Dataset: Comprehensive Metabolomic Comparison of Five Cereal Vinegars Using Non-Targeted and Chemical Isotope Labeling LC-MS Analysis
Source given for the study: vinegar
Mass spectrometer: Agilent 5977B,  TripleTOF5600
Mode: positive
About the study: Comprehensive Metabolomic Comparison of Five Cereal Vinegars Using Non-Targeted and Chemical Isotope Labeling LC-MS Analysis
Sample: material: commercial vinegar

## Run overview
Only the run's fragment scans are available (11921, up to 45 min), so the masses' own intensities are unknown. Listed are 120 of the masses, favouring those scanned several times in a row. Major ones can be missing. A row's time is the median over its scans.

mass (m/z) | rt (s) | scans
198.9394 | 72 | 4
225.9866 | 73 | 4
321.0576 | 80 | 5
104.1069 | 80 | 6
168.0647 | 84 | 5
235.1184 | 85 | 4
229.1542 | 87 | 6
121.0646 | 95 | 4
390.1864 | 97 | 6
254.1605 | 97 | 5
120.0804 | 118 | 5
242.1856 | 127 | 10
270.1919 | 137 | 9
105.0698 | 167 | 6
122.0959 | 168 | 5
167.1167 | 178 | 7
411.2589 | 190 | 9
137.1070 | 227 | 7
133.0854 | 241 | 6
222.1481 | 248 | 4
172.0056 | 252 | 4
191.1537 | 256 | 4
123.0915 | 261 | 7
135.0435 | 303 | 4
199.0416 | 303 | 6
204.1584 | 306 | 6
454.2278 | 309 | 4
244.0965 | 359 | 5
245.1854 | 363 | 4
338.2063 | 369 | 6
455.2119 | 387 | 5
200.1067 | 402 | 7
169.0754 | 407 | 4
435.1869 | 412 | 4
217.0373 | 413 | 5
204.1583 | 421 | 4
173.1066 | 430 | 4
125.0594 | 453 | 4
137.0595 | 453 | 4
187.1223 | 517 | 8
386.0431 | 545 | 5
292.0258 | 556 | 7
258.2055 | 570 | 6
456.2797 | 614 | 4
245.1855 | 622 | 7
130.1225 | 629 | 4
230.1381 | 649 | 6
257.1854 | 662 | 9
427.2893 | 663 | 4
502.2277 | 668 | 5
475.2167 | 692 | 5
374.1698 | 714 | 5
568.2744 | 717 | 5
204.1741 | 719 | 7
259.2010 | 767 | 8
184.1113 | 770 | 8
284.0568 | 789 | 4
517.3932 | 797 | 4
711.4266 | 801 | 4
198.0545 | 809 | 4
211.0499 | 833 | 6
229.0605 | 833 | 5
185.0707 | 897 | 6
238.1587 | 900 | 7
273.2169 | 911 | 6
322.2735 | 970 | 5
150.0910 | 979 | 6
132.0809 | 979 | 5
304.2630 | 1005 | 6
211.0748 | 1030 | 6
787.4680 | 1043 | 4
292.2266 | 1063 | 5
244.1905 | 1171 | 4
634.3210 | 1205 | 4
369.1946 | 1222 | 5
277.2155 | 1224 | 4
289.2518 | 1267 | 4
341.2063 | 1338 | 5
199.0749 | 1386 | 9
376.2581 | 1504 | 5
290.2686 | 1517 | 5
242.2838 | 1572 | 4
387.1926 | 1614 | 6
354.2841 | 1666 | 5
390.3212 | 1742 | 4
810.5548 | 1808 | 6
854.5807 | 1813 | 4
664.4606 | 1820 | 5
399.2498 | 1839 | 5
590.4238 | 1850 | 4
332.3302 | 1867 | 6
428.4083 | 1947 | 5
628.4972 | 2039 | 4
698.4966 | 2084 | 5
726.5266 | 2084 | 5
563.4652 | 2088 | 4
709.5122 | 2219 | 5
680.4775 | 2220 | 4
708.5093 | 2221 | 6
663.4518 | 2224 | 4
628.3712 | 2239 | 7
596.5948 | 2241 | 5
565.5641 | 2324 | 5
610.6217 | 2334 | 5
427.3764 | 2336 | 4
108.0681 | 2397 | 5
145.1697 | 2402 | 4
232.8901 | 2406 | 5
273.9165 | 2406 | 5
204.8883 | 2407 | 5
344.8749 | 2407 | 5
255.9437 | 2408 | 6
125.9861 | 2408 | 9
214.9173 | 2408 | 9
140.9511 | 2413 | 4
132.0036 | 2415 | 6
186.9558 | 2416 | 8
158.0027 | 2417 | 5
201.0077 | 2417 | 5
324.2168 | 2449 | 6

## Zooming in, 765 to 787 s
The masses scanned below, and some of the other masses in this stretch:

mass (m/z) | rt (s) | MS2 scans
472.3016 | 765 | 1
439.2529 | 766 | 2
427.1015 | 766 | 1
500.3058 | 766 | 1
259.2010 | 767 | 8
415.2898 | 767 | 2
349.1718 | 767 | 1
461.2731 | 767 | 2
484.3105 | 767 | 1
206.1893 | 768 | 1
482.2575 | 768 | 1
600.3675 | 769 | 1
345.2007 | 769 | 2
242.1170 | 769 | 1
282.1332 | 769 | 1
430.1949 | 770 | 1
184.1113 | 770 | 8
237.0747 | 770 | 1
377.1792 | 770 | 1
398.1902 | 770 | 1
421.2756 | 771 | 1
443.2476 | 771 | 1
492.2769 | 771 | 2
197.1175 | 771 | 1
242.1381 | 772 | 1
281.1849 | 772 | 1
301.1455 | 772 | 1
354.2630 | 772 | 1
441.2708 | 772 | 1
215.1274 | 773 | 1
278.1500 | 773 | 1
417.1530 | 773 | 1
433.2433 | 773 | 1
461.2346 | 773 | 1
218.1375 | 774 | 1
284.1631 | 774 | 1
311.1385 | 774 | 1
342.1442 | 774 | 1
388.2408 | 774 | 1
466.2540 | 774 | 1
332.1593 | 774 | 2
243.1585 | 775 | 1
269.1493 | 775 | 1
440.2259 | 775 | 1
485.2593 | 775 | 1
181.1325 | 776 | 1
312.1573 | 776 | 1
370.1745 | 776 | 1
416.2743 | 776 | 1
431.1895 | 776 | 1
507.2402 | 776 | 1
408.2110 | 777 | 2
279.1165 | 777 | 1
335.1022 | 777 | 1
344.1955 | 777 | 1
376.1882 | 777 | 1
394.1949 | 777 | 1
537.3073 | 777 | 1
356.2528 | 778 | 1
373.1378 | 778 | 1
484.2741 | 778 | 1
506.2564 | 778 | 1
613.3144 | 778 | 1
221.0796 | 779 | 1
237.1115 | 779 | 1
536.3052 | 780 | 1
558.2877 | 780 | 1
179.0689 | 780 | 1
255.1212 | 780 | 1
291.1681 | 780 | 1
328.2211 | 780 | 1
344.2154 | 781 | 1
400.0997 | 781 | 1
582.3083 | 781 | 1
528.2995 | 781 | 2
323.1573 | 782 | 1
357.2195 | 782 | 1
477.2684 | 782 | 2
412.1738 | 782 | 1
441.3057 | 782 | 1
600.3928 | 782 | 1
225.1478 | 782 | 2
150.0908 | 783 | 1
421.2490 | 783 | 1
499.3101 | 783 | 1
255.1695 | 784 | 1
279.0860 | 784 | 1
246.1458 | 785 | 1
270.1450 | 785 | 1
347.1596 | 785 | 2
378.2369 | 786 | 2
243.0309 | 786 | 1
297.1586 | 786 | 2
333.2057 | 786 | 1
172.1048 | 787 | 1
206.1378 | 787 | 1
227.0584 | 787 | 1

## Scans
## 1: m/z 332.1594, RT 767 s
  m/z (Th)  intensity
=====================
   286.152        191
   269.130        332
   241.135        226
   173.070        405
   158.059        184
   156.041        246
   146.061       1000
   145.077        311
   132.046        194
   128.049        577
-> C17H22N3O4+; most likely C17H21N3O4 as [M+H]+. No structure assigned.
Peak assignments: m/z 128.049 C9H6N+; m/z 146.061 C9H8NO+ loss of C8H14N2O3; m/z 158.059 C10H8NO+ loss of C7H14N2O3; m/z 241.135 C15H17N2O+ loss of C2H5NO3; m/z 269.130 C16H17N2O2+ loss of CH5NO2

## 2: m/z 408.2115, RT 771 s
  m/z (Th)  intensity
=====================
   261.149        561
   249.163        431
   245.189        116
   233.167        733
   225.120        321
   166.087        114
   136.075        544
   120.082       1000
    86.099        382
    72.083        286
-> C20H30N3O6+; most likely C20H29N3O6 as [M+H]+. No structure assigned.

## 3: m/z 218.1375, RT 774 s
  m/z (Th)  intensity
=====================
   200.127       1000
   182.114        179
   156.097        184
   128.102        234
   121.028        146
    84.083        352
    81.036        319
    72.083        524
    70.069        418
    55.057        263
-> Composition C10H20NO4+; not identified further. Some main peaks are unassigned, so the spectrum may be mixed.

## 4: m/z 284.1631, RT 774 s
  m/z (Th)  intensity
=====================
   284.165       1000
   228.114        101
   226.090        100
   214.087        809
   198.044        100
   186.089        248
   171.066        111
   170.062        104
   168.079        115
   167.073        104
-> C18H22NO2+; most likely C18H21NO2 as [M+H]+. No structure assigned.
Peak assignments: m/z 167.073 C12H9N+•; m/z 214.087 C13H12NO2+ loss of C5H10; m/z 228.114 C15H16O2+•; m/z 284.165 C18H22NO2+ (precursor)

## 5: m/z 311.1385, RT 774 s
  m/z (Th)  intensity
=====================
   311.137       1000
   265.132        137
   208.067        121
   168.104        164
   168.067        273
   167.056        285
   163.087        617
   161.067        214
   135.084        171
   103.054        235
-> C18H19N2O3+; most likely C18H18N2O3 as [M+H]+. No structure assigned.

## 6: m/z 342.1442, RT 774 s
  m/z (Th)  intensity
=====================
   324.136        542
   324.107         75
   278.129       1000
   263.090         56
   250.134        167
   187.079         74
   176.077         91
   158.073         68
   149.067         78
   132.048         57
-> C18H20N3O4+; most likely C18H19N3O4 as [M+H]+. No structure assigned.
Peak assignments: m/z 250.134 C16H16N3+ loss of C2H4O4; m/z 278.129 C17H16N3O+ loss of CH2O2 + H2O; m/z 324.136 C18H18N3O3+ loss of H2O

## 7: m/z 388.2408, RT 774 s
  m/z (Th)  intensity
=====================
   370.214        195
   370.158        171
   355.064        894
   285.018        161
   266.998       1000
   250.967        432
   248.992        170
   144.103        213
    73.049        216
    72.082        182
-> Best ion formula, uncertain: C18H34N3O6+. This ion alone may not settle the call. Some main peaks are unassigned, so the spectrum may be mixed.

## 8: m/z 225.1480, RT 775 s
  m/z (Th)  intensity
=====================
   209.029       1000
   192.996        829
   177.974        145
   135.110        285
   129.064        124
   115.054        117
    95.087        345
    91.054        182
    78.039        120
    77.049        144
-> Best ion formula, uncertain: C13H21O3+. Some main peaks are unassigned, so the spectrum may be mixed.

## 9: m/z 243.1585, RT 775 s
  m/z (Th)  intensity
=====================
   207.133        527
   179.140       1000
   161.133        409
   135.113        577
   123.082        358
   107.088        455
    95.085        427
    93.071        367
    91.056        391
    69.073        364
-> C13H23O4+; most likely C13H22O4 as [M+H]+. No structure assigned. Some main peaks are unassigned, so the spectrum may be mixed.

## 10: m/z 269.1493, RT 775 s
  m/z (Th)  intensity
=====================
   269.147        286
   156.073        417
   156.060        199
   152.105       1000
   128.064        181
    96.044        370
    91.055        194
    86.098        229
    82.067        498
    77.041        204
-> By mass alone: 91.055 C7H7+.

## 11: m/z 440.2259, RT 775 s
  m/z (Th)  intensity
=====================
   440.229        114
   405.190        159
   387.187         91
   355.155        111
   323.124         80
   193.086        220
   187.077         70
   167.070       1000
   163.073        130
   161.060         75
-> [M+NH4]+ of C22H30O8; best candidate, uncertain: 5,5'-Dimethoxysecoisolariciresinol, COc1cc(CC(CO)C(CO)Cc2cc(OC)c(O)c(OC)c2)cc(OC)c1O.
Structure candidates for C22H30O8 [M+NH4]+, most likely first: 5,5'-Dimethoxysecoisolariciresinol, COc1cc(CC(CO)C(CO)Cc2cc(OC)c(O)c(OC)c2)cc(OC)c1O (0.51); something else (0.49)
Peak assignments: m/z 161.060 C10H9O2+; m/z 167.070 C9H11O3+; m/z 193.086 C11H13O3+; m/z 355.155 C21H23O5+; m/z 405.190 C22H29O7+ loss of H2O + NH3; m/z 440.229 C22H34NO8+ (precursor)

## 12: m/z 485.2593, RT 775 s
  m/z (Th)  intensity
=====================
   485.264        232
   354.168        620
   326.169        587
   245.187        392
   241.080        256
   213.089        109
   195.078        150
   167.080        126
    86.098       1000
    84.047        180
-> Composition C22H37N4O8+; not identified further.
Peak assignments: m/z 86.098 C5H12N+; m/z 195.078 C9H11N2O3+; m/z 213.089 C12H11N3O+•; m/z 245.187 C12H25N2O3+; m/z 485.264 C22H37N4O8+ (precursor)

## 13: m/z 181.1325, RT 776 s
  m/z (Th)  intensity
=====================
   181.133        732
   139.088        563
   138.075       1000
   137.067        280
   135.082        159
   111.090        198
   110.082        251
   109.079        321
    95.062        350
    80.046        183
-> Best ion formula, uncertain: C10H17N2O+. The call may need more than this one scan. Some main peaks are unassigned, so the spectrum may be mixed.

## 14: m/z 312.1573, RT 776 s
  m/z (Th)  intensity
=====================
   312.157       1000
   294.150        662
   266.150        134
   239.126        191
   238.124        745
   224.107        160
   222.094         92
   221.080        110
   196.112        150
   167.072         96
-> Candidate ion formulas, none certain: C19H22NO3+ 0.93. If right, neutral C19H21NO3, [M+H]+. Assuming C19H22NO3+: assigned ions: 294.150 C19H20NO2+, 238.124 C16H16NO+, 224.107 C15H14NO+, 196.112 C14H14N+.

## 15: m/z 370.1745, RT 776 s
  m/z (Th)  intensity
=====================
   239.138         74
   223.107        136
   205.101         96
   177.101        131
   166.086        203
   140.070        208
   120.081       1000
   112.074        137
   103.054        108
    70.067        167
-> Likely Phe-Gly-Phe, NC(Cc1ccccc1)C(=O)NCC(=O)NC(Cc1ccccc1)C(=O)O or a close isomer (C20H23N3O4, [M+H]+).
Peak assignments: m/z 103.054 C8H7+; m/z 120.081 C8H10N+; m/z 166.086 C9H12NO2+; m/z 205.101 C16H13+ loss of C4H11N3O4; m/z 223.107 C11H15N2O3+ loss of C9H9NO; m/z 239.138 C12H19N2O3+ loss of C8H5NO

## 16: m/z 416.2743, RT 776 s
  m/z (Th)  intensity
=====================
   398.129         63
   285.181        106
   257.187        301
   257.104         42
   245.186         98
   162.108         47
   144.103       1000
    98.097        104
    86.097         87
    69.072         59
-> Best ion formula, uncertain: C20H38N3O6+.
Peak assignments: m/z 86.097 C5H12N+; m/z 98.097 C6H12N+; m/z 144.103 C7H14NO2+; m/z 245.186 C12H25N2O3+ loss of C8H13NO3; m/z 257.104 C12H17O6+ loss of C8H21N3; m/z 257.187 C13H25N2O3+ loss of C7H13NO3; m/z 285.181 C14H25N2O4+ loss of C6H13NO2

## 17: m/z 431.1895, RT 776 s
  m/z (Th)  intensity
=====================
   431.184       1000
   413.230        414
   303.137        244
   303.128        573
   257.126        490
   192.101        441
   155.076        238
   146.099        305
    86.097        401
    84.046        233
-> By mass alone: 86.097 C5H12N+.

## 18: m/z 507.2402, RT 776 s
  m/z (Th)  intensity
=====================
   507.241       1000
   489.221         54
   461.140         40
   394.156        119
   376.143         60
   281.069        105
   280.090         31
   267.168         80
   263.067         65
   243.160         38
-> Composition C22H36N4NaO8+; not identified further. This ion alone may not settle the call.
Peak assignments: m/z 280.090 C10H15N3NaO5+; m/z 281.069 C5H14N4NaO8+; m/z 507.241 C22H36N4NaO8+ (precursor)

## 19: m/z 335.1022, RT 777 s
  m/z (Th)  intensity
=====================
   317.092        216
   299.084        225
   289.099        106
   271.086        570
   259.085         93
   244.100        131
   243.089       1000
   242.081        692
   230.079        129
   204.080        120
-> C19H15N2O4+; most likely C19H14N2O4 as [M+H]+. No structure assigned.
Peak assignments: m/z 204.080 C15H10N+ loss of C4H5NO4; m/z 242.081 C14H12NO3+ loss of C5H3NO; m/z 244.100 C17H12N2+•; m/z 271.086 C18H11N2O+ loss of CH2O2 + H2O; m/z 289.099 C18H13N2O2+ loss of CH2O2; m/z 317.092 C19H13N2O3+ loss of H2O

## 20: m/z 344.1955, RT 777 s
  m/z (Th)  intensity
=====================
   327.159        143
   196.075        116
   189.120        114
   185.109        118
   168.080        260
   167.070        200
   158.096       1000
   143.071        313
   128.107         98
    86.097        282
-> C19H26N3O3+; most likely C19H25N3O3 as [M+H]+. No structure assigned.
Structure candidates for C19H25N3O3 [M+H]+, most likely first: CC(C)CC(NC(=O)C1Cc2c([nH]c3ccccc23)C(C)N1)C(=O)O (in silico) (0.08); CCC(C)C(NC(=O)C1Cc2c([nH]c3ccccc23)C(C)N1)C(=O)O (in silico) (0.05); something else (0.87)
Peak assignments: m/z 86.097 C5H12N+; m/z 128.107 C7H14NO+; m/z 143.071 C7H11O3+; m/z 158.096 C11H12N+ loss of C8H14N2O3; m/z 167.070 C9H11O3+ loss of C10H15N3; m/z 168.080 C12H10N+ loss of C7H16N2O3; m/z 196.075 C13H10NO+ loss of C6H16N2O2

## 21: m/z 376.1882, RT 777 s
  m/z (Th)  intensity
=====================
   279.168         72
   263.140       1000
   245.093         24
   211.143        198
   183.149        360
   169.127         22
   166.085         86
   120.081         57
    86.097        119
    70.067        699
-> C19H26N3O5+; most likely C19H25N3O5 as [M+H]+. No structure assigned.
Structure candidates for C19H25N3O5 [M+H]+, most likely first: CC(=O)NC(C)C(=O)N1CCCC1C(=O)NC(Cc1ccccc1)C(=O)O (in silico) (0.16); something else (0.84)
Peak assignments: m/z 86.097 C5H12N+; m/z 120.081 C8H10N+; m/z 183.149 C10H19N2O+ loss of C9H7NO4; m/z 211.143 C11H19N2O2+ loss of C8H7NO3; m/z 263.140 C14H19N2O3+ loss of C5H7NO2

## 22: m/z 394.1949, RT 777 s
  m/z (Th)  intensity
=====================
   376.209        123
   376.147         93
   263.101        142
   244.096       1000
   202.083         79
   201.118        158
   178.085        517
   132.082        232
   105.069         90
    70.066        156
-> Best ion formula, uncertain: C19H28N3O6+. This ion alone may not settle the call.
Peak assignments: m/z 132.082 C9H10N+; m/z 178.085 C10H12NO2+; m/z 202.083 C7H12N3O4+ loss of C12H16O2; m/z 244.096 C14H14NO3+ loss of C5H14N2O3; m/z 263.101 C13H15N2O4+ loss of C6H13NO2

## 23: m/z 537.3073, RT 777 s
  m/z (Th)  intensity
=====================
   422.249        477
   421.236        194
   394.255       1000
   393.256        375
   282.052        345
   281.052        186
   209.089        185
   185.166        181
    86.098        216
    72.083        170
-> Best ion formula, uncertain: C26H42N5O7+. What was isolated is the M+1 isotope of that ion.

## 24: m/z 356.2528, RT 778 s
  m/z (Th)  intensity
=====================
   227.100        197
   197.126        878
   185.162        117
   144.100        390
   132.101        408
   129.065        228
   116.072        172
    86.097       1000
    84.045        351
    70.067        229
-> By mass alone: 86.097 C5H12N+, 84.045 C4H6NO+.

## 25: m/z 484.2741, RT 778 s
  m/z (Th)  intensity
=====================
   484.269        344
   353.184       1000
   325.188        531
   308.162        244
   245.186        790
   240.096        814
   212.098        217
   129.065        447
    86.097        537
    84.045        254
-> C22H38N5O7+; most likely C22H37N5O7 as [M+H]+. No structure assigned.
Peak assignments: m/z 84.045 C4H6NO+; m/z 86.097 C5H12N+; m/z 129.065 C5H9N2O2+; m/z 245.186 C12H25N2O3+; m/z 308.162 C15H22N3O4+ loss of C7H16N2O3; m/z 325.188 C15H25N4O4+ loss of C7H13NO3

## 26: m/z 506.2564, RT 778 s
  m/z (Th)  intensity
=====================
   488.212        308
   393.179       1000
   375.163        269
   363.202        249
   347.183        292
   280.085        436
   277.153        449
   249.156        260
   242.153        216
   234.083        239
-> Comes out with scan 25, and together they fit one molecule, C22H37N5O7, as [M+H]+ there and [M+Na]+ here. So this ion is probably C22H37N5NaO7+.
Peak assignments: m/z 234.083 C6H12N5O5+; m/z 280.085 C5H15N5NaO7+; m/z 375.163 C16H24N4NaO5+ loss of C6H13NO2

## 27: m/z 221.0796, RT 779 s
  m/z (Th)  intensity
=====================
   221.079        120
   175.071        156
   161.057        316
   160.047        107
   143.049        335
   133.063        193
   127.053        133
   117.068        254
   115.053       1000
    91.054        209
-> No annotation.

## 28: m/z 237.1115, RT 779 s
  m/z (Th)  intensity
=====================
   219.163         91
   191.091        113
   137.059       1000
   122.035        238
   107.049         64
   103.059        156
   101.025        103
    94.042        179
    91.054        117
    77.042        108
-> Composition C13H17O4+; not identified further. This ion alone may not settle the call.
Peak assignments: m/z 91.054 C7H7+ loss of C6H10O4; m/z 94.042 C6H6O+•; m/z 107.049 C7H7O+ loss of C6H10O3; m/z 137.059 C8H9O2+ loss of C5H8O2

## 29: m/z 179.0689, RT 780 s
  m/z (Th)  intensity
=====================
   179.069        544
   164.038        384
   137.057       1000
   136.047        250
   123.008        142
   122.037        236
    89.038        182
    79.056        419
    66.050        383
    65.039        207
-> Neutral losses: C4H8 to 123.008. By mass alone: 65.039 C5H5+.

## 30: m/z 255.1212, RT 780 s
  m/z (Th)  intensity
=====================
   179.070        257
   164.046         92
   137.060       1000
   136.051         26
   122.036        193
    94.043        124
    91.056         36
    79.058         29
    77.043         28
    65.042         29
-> C13H19O5+; most likely C13H18O5 as [M+H]+. No structure assigned.
Structure candidates for C13H18O5 [M+H]+, most likely first: COc1cc(CCC(=O)OCCCO)ccc1O (in silico) (0.10); COCCOC(=O)CCc1ccc(O)c(OC)c1 (in silico) (0.03); something else (0.87)
Peak assignments: m/z 122.036 C7H6O2+•; m/z 137.060 C8H9O2+ loss of C5H10O3; m/z 179.070 C10H11O3+ loss of C3H8O2

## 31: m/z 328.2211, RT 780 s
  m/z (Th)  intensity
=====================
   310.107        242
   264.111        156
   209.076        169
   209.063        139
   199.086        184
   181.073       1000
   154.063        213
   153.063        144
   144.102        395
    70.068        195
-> C16H30N3O4+; most likely C16H29N3O4 as [M+H]+. No structure assigned. This scan alone may not settle the call.
Peak assignments: m/z 144.102 C7H14NO2+ loss of C9H16N2O2; m/z 154.063 C8H10O3+•; m/z 181.073 C9H11NO3+•

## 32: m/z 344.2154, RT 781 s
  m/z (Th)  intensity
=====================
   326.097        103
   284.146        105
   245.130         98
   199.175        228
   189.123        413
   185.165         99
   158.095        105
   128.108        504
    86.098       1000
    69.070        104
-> By mass alone: 69.070 C5H9+.

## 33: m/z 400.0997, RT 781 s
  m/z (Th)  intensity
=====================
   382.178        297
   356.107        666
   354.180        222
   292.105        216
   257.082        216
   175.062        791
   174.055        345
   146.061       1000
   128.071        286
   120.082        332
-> By mass alone: 120.082 C8H10N+.

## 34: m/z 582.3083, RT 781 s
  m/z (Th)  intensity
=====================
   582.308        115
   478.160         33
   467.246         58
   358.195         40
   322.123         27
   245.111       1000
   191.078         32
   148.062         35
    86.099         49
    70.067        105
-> C27H44N5O9+; most likely C27H43N5O9 as [M+H]+. No structure assigned.
Peak assignments: m/z 245.111 C5H17N4O7+; m/z 582.308 C27H44N5O9+ (precursor)

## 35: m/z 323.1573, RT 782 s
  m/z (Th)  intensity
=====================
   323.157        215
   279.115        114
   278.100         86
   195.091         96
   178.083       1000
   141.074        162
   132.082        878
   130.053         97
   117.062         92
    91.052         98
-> By mass alone: 132.082 C9H10N+.

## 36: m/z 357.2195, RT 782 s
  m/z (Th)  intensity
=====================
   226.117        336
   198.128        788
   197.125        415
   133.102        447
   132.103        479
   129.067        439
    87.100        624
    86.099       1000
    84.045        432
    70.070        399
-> By mass alone: 133.102 C10H13+, 132.103 C6H14NO2+, 84.045 C4H6NO+.

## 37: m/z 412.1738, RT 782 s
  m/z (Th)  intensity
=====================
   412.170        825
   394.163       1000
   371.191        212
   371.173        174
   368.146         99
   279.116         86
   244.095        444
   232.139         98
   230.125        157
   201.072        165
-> Neutral losses: H2O to 394.163.

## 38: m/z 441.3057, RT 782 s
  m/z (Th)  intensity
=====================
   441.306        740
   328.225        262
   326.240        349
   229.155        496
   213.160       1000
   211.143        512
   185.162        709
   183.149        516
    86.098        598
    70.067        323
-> C22H41N4O5+; most likely C22H40N4O5 as [M+H]+. No structure assigned.
Peak assignments: m/z 183.149 C10H19N2O+; m/z 211.143 C11H19N2O2+; m/z 213.160 C11H21N2O2+; m/z 229.155 C11H21N2O3+; m/z 441.306 C22H41N4O5+ (precursor)

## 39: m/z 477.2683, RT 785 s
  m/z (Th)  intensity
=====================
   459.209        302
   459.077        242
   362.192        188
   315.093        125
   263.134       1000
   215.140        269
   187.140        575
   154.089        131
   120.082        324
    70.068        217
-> Best ion formula, uncertain: C24H37N4O6+.

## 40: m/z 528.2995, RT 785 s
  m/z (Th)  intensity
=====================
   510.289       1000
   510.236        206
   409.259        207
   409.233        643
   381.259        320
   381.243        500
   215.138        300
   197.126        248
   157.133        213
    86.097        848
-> Neutral losses: H2O to 510.289. By mass alone: 86.097 C5H12N+.

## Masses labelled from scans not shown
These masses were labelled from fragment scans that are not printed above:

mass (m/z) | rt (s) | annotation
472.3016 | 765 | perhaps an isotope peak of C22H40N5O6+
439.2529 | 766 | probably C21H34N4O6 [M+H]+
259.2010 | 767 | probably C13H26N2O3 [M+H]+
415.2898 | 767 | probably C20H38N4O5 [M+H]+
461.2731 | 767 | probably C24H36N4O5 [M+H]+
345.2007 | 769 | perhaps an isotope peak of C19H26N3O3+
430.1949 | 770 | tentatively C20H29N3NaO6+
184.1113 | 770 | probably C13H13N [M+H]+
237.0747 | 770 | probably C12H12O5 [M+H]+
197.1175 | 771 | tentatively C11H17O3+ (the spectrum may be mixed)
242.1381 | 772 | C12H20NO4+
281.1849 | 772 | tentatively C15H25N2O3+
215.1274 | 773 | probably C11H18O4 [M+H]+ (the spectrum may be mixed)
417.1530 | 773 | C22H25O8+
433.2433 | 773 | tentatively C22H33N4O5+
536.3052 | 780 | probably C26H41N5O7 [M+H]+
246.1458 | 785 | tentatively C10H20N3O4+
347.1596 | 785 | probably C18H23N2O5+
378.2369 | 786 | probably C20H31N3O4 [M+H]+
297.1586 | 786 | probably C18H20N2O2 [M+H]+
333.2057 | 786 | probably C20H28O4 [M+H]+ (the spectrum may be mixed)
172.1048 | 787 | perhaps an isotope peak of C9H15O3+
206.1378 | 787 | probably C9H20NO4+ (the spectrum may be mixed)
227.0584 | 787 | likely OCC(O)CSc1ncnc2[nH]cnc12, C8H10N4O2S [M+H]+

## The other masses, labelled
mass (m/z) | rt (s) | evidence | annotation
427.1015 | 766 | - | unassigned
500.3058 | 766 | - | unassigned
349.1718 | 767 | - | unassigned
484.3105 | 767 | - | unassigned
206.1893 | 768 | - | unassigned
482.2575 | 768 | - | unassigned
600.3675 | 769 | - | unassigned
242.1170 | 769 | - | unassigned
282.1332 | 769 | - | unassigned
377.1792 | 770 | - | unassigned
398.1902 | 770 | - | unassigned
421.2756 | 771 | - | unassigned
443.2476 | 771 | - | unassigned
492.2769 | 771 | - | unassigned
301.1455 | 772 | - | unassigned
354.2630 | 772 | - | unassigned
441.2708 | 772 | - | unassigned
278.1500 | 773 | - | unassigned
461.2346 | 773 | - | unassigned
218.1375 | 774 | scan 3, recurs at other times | probably C10H20NO4+ (the spectrum may be mixed) (perhaps background, or a peak's tail)
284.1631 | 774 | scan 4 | probably C18H21NO2 [M+H]+
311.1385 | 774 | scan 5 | probably C18H18N2O3 [M+H]+
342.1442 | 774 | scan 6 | probably C18H19N3O4 [M+H]+
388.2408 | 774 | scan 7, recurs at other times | tentatively C18H34N3O6+ (the spectrum may be mixed) (perhaps background, or a peak's tail)
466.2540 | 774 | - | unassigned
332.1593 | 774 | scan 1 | probably C17H21N3O4 [M+H]+
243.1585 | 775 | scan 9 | probably C13H22O4 [M+H]+ (the spectrum may be mixed)
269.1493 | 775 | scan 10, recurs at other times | unassigned (perhaps background, or a peak's tail)
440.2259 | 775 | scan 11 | tentatively 5,5'-Dimethoxysecoisolariciresinol, C22H30O8 [M+NH4]+
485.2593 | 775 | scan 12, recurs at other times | C22H37N4O8+ (perhaps background, or a peak's tail)
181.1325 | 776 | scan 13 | tentatively C10H17N2O+ (the spectrum may be mixed)
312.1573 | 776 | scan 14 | unassigned
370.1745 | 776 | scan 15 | likely Phe-Gly-Phe or an isomer, C20H23N3O4 [M+H]+
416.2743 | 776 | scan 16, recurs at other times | tentatively C20H38N3O6+ (perhaps background, or a peak's tail)
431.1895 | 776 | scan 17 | unassigned
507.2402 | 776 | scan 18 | probably C22H36N4NaO8+
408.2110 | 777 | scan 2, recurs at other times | probably C20H29N3O6 [M+H]+ (perhaps background, or a peak's tail)
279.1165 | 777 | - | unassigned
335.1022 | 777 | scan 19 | probably C19H14N2O4 [M+H]+
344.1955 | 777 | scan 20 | probably C19H25N3O3 [M+H]+
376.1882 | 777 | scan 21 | probably C19H25N3O5 [M+H]+
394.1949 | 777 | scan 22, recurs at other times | tentatively C19H28N3O6+ (perhaps background, or a peak's tail)
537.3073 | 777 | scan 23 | perhaps an isotope peak of C26H42N5O7+
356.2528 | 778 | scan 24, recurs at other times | unassigned (perhaps background, or a peak's tail)
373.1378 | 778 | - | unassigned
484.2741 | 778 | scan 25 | probably C22H37N5O7 [M+H]+
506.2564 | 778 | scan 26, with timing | probably [M+Na]+ of the molecule that gives 484.2741 (C22H37N5O7)
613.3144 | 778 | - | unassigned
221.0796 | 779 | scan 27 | unassigned
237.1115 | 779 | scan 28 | probably C13H17O4+
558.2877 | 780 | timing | probably [M+Na]+ of the molecule that gives 536.3052 (C26H41N5O7)
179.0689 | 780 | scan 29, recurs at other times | unassigned (perhaps background, or a peak's tail)
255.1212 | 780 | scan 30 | probably C13H18O5 [M+H]+
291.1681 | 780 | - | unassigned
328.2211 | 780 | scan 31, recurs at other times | probably C16H29N3O4 [M+H]+ (perhaps background, or a peak's tail)
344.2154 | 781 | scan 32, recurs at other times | unassigned (perhaps background, or a peak's tail)
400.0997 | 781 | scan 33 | unassigned
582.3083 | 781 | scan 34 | probably C27H43N5O9 [M+H]+
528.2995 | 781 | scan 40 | unassigned
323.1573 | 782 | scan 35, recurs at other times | unassigned (perhaps background, or a peak's tail)
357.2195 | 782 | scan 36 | unassigned
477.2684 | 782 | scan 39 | tentatively C24H37N4O6+
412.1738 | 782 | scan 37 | unassigned
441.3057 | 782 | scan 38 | probably C22H40N4O5 [M+H]+
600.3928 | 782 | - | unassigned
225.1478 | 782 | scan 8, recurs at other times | tentatively C13H21O3+ (the spectrum may be mixed) (perhaps background, or a peak's tail)
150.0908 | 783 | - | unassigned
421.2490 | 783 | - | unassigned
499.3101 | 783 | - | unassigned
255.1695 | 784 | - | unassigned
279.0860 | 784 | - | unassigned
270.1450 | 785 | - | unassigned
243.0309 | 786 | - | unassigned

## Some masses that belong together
- At 778 s, 2 masses probably come from one molecule, C22H37N5O7: 484.2741 [M+H]+ and 506.2564 [M+Na]+.
- At 780 s, 2 masses probably come from one molecule, C26H41N5O7: 536.3052 [M+H]+ and 558.2877 [M+Na]+.